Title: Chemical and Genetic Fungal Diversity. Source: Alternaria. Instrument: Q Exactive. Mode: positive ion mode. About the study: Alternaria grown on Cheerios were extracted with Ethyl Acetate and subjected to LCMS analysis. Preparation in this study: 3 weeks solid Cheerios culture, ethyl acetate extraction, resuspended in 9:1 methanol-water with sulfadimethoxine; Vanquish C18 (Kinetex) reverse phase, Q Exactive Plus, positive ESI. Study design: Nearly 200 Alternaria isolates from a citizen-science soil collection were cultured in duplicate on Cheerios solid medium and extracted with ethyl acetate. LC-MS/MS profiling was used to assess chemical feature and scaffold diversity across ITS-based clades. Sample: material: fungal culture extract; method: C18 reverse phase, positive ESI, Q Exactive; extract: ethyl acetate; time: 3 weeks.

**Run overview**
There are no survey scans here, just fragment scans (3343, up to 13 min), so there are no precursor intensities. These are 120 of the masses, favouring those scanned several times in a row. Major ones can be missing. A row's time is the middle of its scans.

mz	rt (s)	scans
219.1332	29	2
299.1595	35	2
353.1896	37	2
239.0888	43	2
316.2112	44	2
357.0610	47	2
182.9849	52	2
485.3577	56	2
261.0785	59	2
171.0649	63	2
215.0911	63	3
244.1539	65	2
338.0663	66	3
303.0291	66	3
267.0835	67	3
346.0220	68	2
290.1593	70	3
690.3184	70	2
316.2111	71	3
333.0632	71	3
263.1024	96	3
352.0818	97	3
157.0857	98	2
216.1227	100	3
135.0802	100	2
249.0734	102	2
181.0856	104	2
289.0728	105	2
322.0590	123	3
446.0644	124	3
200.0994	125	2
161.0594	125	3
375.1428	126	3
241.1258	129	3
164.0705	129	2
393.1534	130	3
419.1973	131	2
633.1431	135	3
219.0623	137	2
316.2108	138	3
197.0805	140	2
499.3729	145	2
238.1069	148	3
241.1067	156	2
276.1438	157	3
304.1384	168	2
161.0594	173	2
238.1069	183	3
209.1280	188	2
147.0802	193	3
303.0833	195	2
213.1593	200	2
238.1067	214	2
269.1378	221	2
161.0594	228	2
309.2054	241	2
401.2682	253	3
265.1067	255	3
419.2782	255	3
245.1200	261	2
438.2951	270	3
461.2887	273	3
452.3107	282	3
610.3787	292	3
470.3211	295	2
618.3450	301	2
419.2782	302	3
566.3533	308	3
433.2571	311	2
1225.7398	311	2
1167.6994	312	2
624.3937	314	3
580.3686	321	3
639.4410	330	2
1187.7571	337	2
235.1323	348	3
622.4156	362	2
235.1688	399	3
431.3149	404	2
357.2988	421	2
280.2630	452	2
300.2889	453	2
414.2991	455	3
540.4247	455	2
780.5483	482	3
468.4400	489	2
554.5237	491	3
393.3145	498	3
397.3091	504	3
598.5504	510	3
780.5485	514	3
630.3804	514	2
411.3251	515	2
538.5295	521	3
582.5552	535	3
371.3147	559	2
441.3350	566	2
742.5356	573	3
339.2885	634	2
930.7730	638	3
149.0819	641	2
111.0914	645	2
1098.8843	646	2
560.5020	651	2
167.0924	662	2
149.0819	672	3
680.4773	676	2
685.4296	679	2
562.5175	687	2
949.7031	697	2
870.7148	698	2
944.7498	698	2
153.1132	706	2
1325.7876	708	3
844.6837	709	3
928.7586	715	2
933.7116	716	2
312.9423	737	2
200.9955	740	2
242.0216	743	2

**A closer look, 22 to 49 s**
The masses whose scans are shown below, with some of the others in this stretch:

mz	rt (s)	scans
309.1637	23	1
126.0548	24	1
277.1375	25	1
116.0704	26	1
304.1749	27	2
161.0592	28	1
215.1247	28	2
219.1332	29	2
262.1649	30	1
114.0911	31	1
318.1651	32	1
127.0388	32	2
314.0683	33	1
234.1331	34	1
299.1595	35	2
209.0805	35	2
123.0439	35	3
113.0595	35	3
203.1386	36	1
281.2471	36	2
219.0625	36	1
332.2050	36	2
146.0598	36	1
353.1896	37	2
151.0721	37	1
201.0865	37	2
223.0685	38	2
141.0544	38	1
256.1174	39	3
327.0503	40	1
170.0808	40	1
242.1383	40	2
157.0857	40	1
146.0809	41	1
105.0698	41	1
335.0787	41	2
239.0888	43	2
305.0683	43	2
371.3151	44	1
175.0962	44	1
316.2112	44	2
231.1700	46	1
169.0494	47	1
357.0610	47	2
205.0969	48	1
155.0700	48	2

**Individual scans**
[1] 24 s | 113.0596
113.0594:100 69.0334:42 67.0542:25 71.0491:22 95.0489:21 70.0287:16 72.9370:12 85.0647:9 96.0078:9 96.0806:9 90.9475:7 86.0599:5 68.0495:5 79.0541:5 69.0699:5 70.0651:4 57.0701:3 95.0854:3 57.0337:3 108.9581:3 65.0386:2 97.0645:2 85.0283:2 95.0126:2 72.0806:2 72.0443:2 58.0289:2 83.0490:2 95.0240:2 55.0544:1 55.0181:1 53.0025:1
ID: Composition C6H9O2+; not identified further.
Peaks:
  113.0594 C6H9O2+ precursor
  95.0489 C6H7O+
  85.0647 C5H9O+
  85.0283 C4H5O2+
  71.0491 C4H7O+
  69.0699 C5H9+
  69.0334 C4H5O+
  67.0542 C5H7+
  65.0386 C5H5+
  57.0701 C4H9+
  57.0337 C3H5O+
Candidates for C6H10O3 [M+H-H2O]+, with the chance of each:
  (Hydroxyethyl)methacrylate, C=C(C)C(=O)OCCO (0.14)
  none of these (0.86)

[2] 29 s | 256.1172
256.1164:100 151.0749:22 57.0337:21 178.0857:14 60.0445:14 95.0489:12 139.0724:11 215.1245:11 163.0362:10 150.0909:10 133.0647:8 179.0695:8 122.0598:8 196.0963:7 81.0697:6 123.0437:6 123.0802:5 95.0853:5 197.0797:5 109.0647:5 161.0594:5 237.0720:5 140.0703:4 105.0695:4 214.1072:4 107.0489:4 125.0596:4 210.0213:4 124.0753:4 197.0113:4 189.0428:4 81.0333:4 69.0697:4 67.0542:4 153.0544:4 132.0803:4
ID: Composition C12H18NO5+; not identified further.
Peaks:
  256.1164 C12H18NO5+ precursor
  214.1072 C10H16NO4+
  197.0797 C10H13O4+
  196.0963 C10H14NO3+
  179.0695 C10H11O3+
  178.0857 C10H12NO2+
  161.0594 C10H9O2+
  153.0544 C8H9O3+
  151.0749 C9H11O2+
  150.0909 C9H12NO+
  140.0703 C7H10NO2+
  133.0647 C9H9O+
  132.0803 C9H10N+
  125.0596 C7H9O2+
  124.0753 C7H10NO+
  123.0802 C8H11O+
  123.0437 C7H7O2+
  122.0598 C7H8NO+
  109.0647 C7H9O+
  107.0489 C7H7O+
  105.0695 C8H9+
  95.0853 C7H11+
  95.0489 C6H7O+
  81.0697 C6H9+
  81.0333 C5H5O+
  69.0697 C5H9+
  67.0542 C5H7+
  60.0445 C2H6NO+
  57.0337 C3H5O+

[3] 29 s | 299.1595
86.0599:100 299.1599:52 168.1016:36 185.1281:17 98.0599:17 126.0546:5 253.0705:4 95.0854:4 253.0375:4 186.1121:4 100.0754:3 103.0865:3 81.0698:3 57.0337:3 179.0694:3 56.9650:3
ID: Best ion formula, uncertain: C14H23N2O5+.
Peaks:
  299.1599 C14H23N2O5+ precursor
  185.1281 C9H17N2O2+
  168.1016 C9H14NO2+
  126.0546 C6H8NO2+
  98.0599 C5H8NO+
  86.0599 C4H8NO+

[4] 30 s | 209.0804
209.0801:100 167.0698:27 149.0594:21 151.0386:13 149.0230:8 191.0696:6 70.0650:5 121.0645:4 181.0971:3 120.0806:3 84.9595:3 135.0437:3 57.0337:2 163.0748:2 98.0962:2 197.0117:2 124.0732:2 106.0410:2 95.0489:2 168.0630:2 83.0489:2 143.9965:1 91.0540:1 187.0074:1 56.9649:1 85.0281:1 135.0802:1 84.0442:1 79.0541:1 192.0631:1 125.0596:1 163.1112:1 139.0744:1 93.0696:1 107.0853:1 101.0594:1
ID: Level 4: C11H13O4+.
Peaks:
  209.0801 C11H13O4+ precursor
  191.0696 C11H11O3+
  167.0698 C9H11O3+
  163.0748 C10H11O2+
  151.0386 C8H7O3+
  149.0594 C9H9O2+
  149.0230 C8H5O3+
  139.0744 C8H11O2+
  135.0802 C9H11O+
  135.0437 C8H7O2+
  125.0596 C7H9O2+
  121.0645 C8H9O+
  107.0853 C8H11+
  101.0594 C5H9O2+
  95.0489 C6H7O+
  93.0696 C7H9+
  91.0540 C7H7+
  85.0281 C4H5O2+
  83.0489 C5H7O+
  79.0541 C6H7+
  57.0337 C3H5O+

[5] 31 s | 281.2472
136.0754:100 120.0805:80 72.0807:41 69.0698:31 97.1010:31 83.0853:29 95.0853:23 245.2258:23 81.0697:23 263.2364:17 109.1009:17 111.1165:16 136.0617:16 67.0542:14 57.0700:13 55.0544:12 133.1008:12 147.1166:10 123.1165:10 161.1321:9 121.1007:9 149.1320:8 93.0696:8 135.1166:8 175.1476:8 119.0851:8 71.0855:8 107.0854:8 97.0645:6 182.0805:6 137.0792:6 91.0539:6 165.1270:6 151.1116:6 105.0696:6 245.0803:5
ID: Mass differences fit H2O to 263.2364, 2 H2O to 245.2258. By mass alone: 165.1270 C11H17O+, 151.1116 C10H15O+, 149.1320 C11H17+, 135.1166 C10H15+, 123.1165 C9H15+, 121.1007 C9H13+, 111.1165 C8H15+, 109.1009 C8H13+, 107.0854 C8H11+, 97.1010 C7H13+, 97.0645 C6H9O+, 95.0853 C7H11+, 93.0696 C7H9+, 83.0853 C6H11+, 81.0697 C6H9+, 72.0807 C4H10N+, 71.0855 C5H11+, 69.0698 C5H9+, 67.0542 C5H7+, 57.0700 C4H9+, 55.0544 C4H7+. Formula: undetermined. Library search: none.

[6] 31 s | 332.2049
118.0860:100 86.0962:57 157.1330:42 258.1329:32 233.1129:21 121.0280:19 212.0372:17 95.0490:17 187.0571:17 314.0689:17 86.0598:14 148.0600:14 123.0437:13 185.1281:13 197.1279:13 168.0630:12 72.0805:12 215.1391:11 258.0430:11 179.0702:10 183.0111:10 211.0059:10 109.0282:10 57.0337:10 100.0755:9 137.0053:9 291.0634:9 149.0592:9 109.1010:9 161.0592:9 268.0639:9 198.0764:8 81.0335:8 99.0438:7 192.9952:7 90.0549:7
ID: Best ion formula, uncertain: C16H30NO6+. A better scan would help confirm this.
Peaks:
  258.1329 C12H20NO5+
  179.0702 C10H11O3+
  161.0592 C10H9O2+
  149.0592 C9H9O2+
  148.0600 C5H10NO4+
  123.0437 C7H7O2+
  121.0280 C7H5O2+
  118.0860 C5H12NO2+
  109.1010 C8H13+
  109.0282 C6H5O2+
  100.0755 C5H10NO+
  99.0438 C5H7O2+
  95.0490 C6H7O+
  90.0549 C3H8NO2+
  86.0962 C5H12N+
  86.0598 C4H8NO+
  81.0335 C5H5O+
  72.0805 C4H10N+
  57.0337 C3H5O+

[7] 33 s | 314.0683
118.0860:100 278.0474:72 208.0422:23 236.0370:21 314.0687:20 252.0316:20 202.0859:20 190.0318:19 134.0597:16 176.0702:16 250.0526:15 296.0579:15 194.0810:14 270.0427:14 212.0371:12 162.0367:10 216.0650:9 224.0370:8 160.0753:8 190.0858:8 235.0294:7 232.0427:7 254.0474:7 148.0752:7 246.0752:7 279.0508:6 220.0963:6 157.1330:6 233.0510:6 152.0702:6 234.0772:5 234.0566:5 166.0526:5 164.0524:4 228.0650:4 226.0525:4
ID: Composition C13H16NO6S+; not identified further.
Peaks:
  314.0687 C13H16NO6S+ precursor
  296.0579 C13H14NO5S+
  278.0474 C13H12NO4S+
  270.0427 C11H12NO5S+
  254.0474 C11H12NO4S+
  252.0316 C11H10NO4S+
  250.0526 C12H12NO3S+
  246.0752 C13H12NO4+
  236.0370 C11H10NO3S+
  232.0427 C12H10NO2S+
  228.0650 C13H10NO3+
  226.0525 C10H12NO3S+
  224.0370 C10H10NO3S+
  220.0963 C12H14NO3+
  216.0650 C12H10NO3+
  212.0371 C9H10NO3S+
  208.0422 C10H10NO2S+
  202.0859 C12H12NO2+
  194.0810 C10H12NO3+
  190.0858 C11H12NO2+
  190.0318 C10H8NOS+
  176.0702 C10H10NO2+
  166.0526 C5H12NO3S+
  164.0524 C9H10NS+
  162.0367 C9H8NS+
  160.0753 C10H10NO+
  152.0702 C8H10NO2+
  148.0752 C9H10NO+
  134.0597 C8H8NO+
  118.0860 C5H12NO2+

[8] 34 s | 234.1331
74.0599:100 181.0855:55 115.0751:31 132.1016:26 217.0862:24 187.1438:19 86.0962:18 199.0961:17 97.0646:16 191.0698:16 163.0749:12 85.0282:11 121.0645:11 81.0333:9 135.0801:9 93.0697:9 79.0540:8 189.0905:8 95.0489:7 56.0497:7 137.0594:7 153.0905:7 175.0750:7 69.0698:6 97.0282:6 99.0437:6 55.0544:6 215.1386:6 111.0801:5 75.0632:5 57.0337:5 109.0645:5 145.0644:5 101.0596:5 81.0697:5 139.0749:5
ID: Composition C10H20NO5+; not identified further.
Peaks:
  199.0961 C10H15O4+
  181.0855 C10H13O3+
  163.0749 C10H11O2+
  153.0905 C9H13O2+
  145.0644 C10H9O+
  139.0749 C8H11O2+
  137.0594 C8H9O2+
  135.0801 C9H11O+
  121.0645 C8H9O+
  115.0751 C6H11O2+
  111.0801 C7H11O+
  109.0645 C7H9O+
  101.0596 C5H9O2+
  99.0437 C5H7O2+
  97.0646 C6H9O+
  97.0282 C5H5O2+
  95.0489 C6H7O+
  93.0697 C7H9+
  85.0282 C4H5O2+
  81.0697 C6H9+
  81.0333 C5H5O+
  79.0540 C6H7+
  69.0698 C5H9+
  57.0337 C3H5O+
  55.0544 C4H7+

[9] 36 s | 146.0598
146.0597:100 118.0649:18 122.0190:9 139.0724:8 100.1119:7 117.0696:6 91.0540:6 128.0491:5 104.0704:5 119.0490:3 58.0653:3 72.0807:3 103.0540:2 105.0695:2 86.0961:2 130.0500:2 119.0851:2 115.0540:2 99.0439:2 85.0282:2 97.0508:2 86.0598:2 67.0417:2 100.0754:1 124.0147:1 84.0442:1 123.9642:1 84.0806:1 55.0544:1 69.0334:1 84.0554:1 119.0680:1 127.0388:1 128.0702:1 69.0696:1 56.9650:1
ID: Composition C9H8NO+; not identified further.

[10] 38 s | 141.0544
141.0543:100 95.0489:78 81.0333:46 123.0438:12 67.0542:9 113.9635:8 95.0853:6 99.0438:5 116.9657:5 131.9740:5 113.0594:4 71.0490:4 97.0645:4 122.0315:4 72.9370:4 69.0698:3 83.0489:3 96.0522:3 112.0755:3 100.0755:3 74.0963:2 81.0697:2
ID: Composition C7H9O3+; not identified further.
Peaks:
  141.0543 C7H9O3+ precursor
  123.0438 C7H7O2+
  113.0594 C6H9O2+
  99.0438 C5H7O2+
  97.0645 C6H9O+
  95.0489 C6H7O+
  83.0489 C5H7O+
  81.0333 C5H5O+
  71.0490 C4H7O+
  69.0698 C5H9+
  67.0542 C5H7+

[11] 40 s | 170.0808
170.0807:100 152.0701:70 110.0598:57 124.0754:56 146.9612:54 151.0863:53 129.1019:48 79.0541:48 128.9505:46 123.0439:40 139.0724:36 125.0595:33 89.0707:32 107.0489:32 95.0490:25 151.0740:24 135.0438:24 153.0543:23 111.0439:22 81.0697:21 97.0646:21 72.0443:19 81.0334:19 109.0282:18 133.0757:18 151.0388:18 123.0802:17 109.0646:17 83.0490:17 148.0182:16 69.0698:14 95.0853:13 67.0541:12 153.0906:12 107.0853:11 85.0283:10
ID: Composition C8H12NO3+; not identified further.
Peaks:
  170.0807 C8H12NO3+ precursor
  153.0543 C8H9O3+
  152.0701 C8H10NO2+
  135.0438 C8H7O2+
  125.0595 C7H9O2+
  124.0754 C7H10NO+
  123.0439 C7H7O2+
  111.0439 C6H7O2+
  110.0598 C6H8NO+
  109.0646 C7H9O+
  109.0282 C6H5O2+
  107.0489 C7H7O+
  97.0646 C6H9O+
  95.0853 C7H11+
  95.0490 C6H7O+
  85.0283 C4H5O2+
  83.0490 C5H7O+
  81.0697 C6H9+
  81.0334 C5H5O+
  79.0541 C6H7+
  72.0443 C3H6NO+
  69.0698 C5H9+
  67.0541 C5H7+
Candidates for C8H11NO3 [M+H]+, with the chance of each:
  Norepinephrine, NCC(O)c1ccc(O)c(O)c1 (0.10)
  1-carbamoylbicyclo[3.1.0]hexane-6-carboxylic acid, NC(=O)C12CCCC1C2C(=O)O (0.05)
  6-hydroxydopamine, NCCc1cc(O)c(O)cc1O (0.04)
  none of these (0.81)

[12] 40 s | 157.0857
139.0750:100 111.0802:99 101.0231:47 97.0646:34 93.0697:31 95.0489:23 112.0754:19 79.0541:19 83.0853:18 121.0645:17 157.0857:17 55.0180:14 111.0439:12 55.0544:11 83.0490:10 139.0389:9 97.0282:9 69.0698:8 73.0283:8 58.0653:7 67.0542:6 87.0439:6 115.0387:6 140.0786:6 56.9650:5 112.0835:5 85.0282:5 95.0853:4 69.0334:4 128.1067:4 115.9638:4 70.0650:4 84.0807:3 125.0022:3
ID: Composition C8H13O3+; not identified further.
Peaks:
  157.0857 C8H13O3+ precursor
  139.0750 C8H11O2+
  121.0645 C8H9O+
  115.0387 C5H7O3+
  111.0802 C7H11O+
  111.0439 C6H7O2+
  101.0231 C4H5O3+
  97.0646 C6H9O+
  97.0282 C5H5O2+
  95.0853 C7H11+
  95.0489 C6H7O+
  93.0697 C7H9+
  87.0439 C4H7O2+
  85.0282 C4H5O2+
  83.0853 C6H11+
  83.0490 C5H7O+
  79.0541 C6H7+
  73.0283 C3H5O2+
  69.0698 C5H9+
  69.0334 C4H5O+
  67.0542 C5H7+
  55.0544 C4H7+
  55.0180 C3H3O+

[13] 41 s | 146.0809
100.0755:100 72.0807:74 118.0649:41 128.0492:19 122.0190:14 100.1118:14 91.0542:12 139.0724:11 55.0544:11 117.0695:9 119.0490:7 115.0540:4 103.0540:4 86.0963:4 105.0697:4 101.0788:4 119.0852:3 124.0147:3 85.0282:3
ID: Ion C6H12NO3+, likely [M+H]+ of C6H11NO3; structure open. Likely class: Carboxylic acids and derivatives.
Peaks:
  100.0755 C5H10NO+
  72.0807 C4H10N+
  55.0544 C4H7+
Candidates for C6H11NO3 [M+H]+, with the chance of each:
  2-formamido-3-methylbutanoic acid, CC(C)C(NC=O)C(=O)O (0.48)
  none of these (0.52)

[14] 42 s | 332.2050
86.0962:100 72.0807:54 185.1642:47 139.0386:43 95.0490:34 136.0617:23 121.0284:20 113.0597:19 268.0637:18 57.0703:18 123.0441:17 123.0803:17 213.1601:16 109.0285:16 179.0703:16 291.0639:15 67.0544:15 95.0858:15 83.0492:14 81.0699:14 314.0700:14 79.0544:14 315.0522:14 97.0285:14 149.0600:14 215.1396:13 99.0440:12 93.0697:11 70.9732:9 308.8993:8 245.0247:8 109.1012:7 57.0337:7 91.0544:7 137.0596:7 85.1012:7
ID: Best ion formula, uncertain: C16H30NO6+.
Peaks:
  179.0703 C10H11O3+
  149.0600 C9H9O2+
  139.0386 C7H7O3+
  137.0596 C8H9O2+
  123.0803 C8H11O+
  123.0441 C7H7O2+
  121.0284 C7H5O2+
  113.0597 C6H9O2+
  109.1012 C8H13+
  109.0285 C6H5O2+
  99.0440 C5H7O2+
  97.0285 C5H5O2+
  95.0858 C7H11+
  95.0490 C6H7O+
  93.0697 C7H9+
  91.0544 C7H7+
  85.1012 C6H13+
  83.0492 C5H7O+
  81.0699 C6H9+
  79.0544 C6H7+
  67.0544 C5H7+
  57.0703 C4H9+
  57.0337 C3H5O+

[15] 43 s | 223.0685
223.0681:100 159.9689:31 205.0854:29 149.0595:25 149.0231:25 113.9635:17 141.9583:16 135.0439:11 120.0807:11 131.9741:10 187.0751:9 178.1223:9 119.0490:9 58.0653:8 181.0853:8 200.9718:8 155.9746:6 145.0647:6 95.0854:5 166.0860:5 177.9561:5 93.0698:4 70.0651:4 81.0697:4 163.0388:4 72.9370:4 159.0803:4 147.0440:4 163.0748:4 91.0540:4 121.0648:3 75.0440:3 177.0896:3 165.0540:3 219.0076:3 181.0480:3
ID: Composition C8H12N2NaO4+; not identified further. This ion alone may not settle the call.

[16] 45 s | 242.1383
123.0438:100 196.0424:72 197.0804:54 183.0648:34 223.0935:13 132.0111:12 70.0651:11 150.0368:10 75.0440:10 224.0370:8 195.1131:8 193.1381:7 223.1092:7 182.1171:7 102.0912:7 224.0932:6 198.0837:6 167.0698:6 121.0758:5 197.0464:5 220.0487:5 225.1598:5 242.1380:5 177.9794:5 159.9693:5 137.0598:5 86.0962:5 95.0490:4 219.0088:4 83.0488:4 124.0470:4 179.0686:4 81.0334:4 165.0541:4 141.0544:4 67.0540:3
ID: Ion C12H20NO4+, likely [M+NH4]+ of C12H16O4; structure open.
Peaks:
  242.1380 C12H20NO4+ precursor
  197.0804 C10H13O4+
  183.0648 C9H11O4+
  182.1171 C10H16NO2+
  167.0698 C9H11O3+
  137.0598 C8H9O2+
  123.0438 C7H7O2+
  95.0490 C6H7O+
  83.0488 C5H7O+
  75.0440 C3H7O2+

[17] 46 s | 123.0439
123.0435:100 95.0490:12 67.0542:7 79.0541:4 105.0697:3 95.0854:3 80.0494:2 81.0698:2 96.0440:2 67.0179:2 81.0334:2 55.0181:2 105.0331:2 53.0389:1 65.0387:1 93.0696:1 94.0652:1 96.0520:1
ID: Best ion formula, uncertain: C7H7O2+.
Peaks:
  123.0435 C7H7O2+ precursor
  105.0331 C7H5O+
  95.0490 C6H7O+
  81.0334 C5H5O+
  79.0541 C6H7+
  67.0542 C5H7+
  67.0179 C4H3O+
  65.0387 C5H5+
  55.0181 C3H3O+
  53.0389 C4H5+

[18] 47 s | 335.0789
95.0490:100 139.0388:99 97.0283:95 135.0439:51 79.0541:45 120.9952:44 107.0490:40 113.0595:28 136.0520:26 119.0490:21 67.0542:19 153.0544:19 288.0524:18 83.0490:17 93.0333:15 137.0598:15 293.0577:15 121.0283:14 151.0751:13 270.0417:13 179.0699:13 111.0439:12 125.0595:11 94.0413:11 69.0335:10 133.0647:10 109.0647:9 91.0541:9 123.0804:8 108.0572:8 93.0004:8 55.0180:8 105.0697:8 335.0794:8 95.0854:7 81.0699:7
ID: Tentative formulas, best first: C13H19O8S+, score 0.56. The first would be C13H18O8S as [M+H]+. Under C13H19O8S+: peaks explained: 179.0699 C10H11O3+, 153.0544 C8H9O3+, 151.0751 C9H11O2+, 139.0388 C7H7O3+, 137.0598 C8H9O2+, 135.0439 C8H7O2+, 133.0647 C9H9O+, 125.0595 C7H9O2+, 123.0804 C8H11O+, 121.0283 C7H5O2+, 120.9952 C3H5O3S+, 119.0490 C8H7O+, 113.0595 C6H9O2+, 111.0439 C6H7O2+, 109.0647 C7H9O+, 107.0490 C7H7O+, 105.0697 C8H9+, 97.0283 C5H5O2+, 95.0854 C7H11+, 95.0490 C6H7O+, 93.0333 C6H5O+, 93.0004 C2H5O2S+, 91.0541 C7H7+, 83.0490 C5H7O+, 81.0699 C6H9+, 79.0541 C6H7+, 69.0335 C4H5O+, 67.0542 C5H7+, 55.0180 C3H3O+. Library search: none.

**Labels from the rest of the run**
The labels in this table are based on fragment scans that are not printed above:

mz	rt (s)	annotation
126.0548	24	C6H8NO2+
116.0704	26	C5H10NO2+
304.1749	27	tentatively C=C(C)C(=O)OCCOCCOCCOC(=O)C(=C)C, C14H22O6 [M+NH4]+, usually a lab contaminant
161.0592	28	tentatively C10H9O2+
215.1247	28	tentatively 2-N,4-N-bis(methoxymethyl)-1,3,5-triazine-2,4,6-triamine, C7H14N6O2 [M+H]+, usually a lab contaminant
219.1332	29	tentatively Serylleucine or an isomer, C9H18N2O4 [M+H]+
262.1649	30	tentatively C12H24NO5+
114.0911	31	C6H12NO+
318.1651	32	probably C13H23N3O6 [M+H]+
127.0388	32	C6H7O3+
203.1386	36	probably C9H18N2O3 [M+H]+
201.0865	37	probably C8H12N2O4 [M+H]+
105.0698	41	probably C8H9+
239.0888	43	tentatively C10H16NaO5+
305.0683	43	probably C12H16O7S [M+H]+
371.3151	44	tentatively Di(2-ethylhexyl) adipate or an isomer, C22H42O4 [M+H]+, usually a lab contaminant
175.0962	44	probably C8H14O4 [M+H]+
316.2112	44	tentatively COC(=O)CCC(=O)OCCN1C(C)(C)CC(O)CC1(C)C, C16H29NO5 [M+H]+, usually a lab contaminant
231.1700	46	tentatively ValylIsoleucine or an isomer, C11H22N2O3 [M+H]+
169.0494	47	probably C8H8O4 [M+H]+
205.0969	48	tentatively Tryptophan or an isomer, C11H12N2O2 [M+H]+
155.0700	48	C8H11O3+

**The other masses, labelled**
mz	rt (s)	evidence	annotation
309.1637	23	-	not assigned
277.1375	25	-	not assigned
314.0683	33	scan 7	C13H16NO6S+
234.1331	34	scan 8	C10H20NO5+
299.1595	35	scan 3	tentatively C14H23N2O5+
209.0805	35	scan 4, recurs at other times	C11H13O4+ (perhaps background, or a peak's tail)
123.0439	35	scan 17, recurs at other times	tentatively C7H7O2+ (perhaps background, or a peak's tail)
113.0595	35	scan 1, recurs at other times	C6H9O2+ (perhaps background, or a peak's tail)
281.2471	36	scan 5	not assigned
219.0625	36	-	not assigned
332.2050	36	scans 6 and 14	tentatively C16H30NO6+
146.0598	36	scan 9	probably C9H8NO+
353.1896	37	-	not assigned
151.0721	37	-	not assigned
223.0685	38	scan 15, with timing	probably [M+Na]+ of the molecule that gives 201.0865 (C8H12N2O4)
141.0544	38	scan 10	C7H9O3+
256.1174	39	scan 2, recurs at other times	C12H18NO5+ (perhaps background, or a peak's tail)
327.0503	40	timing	probably [M+Na]+ of the molecule that gives 305.0683 (C12H16O7S)
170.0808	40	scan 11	C8H12NO3+
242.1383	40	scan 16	probably C12H16O4 [M+NH4]+
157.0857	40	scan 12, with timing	probably [M+H-H2O]+ of the molecule that gives 175.0962 (C8H14O4)
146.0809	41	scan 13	probably C6H11NO3 [M+H]+
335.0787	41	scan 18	not assigned
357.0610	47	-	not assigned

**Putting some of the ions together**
- At 37 s, 2 masses probably come from one molecule, C8H12N2O4: 201.0865 [M+H]+ and 223.0685 [M+Na]+.
- At 43 s, 2 masses probably come from one molecule, C12H16O7S: 305.0683 [M+H]+ and 327.0503 [M+Na]+.
- At 44 s, 2 masses probably come from one molecule, C8H14O4: 175.0962 [M+H]+ and 157.0857 [M+H-H2O]+.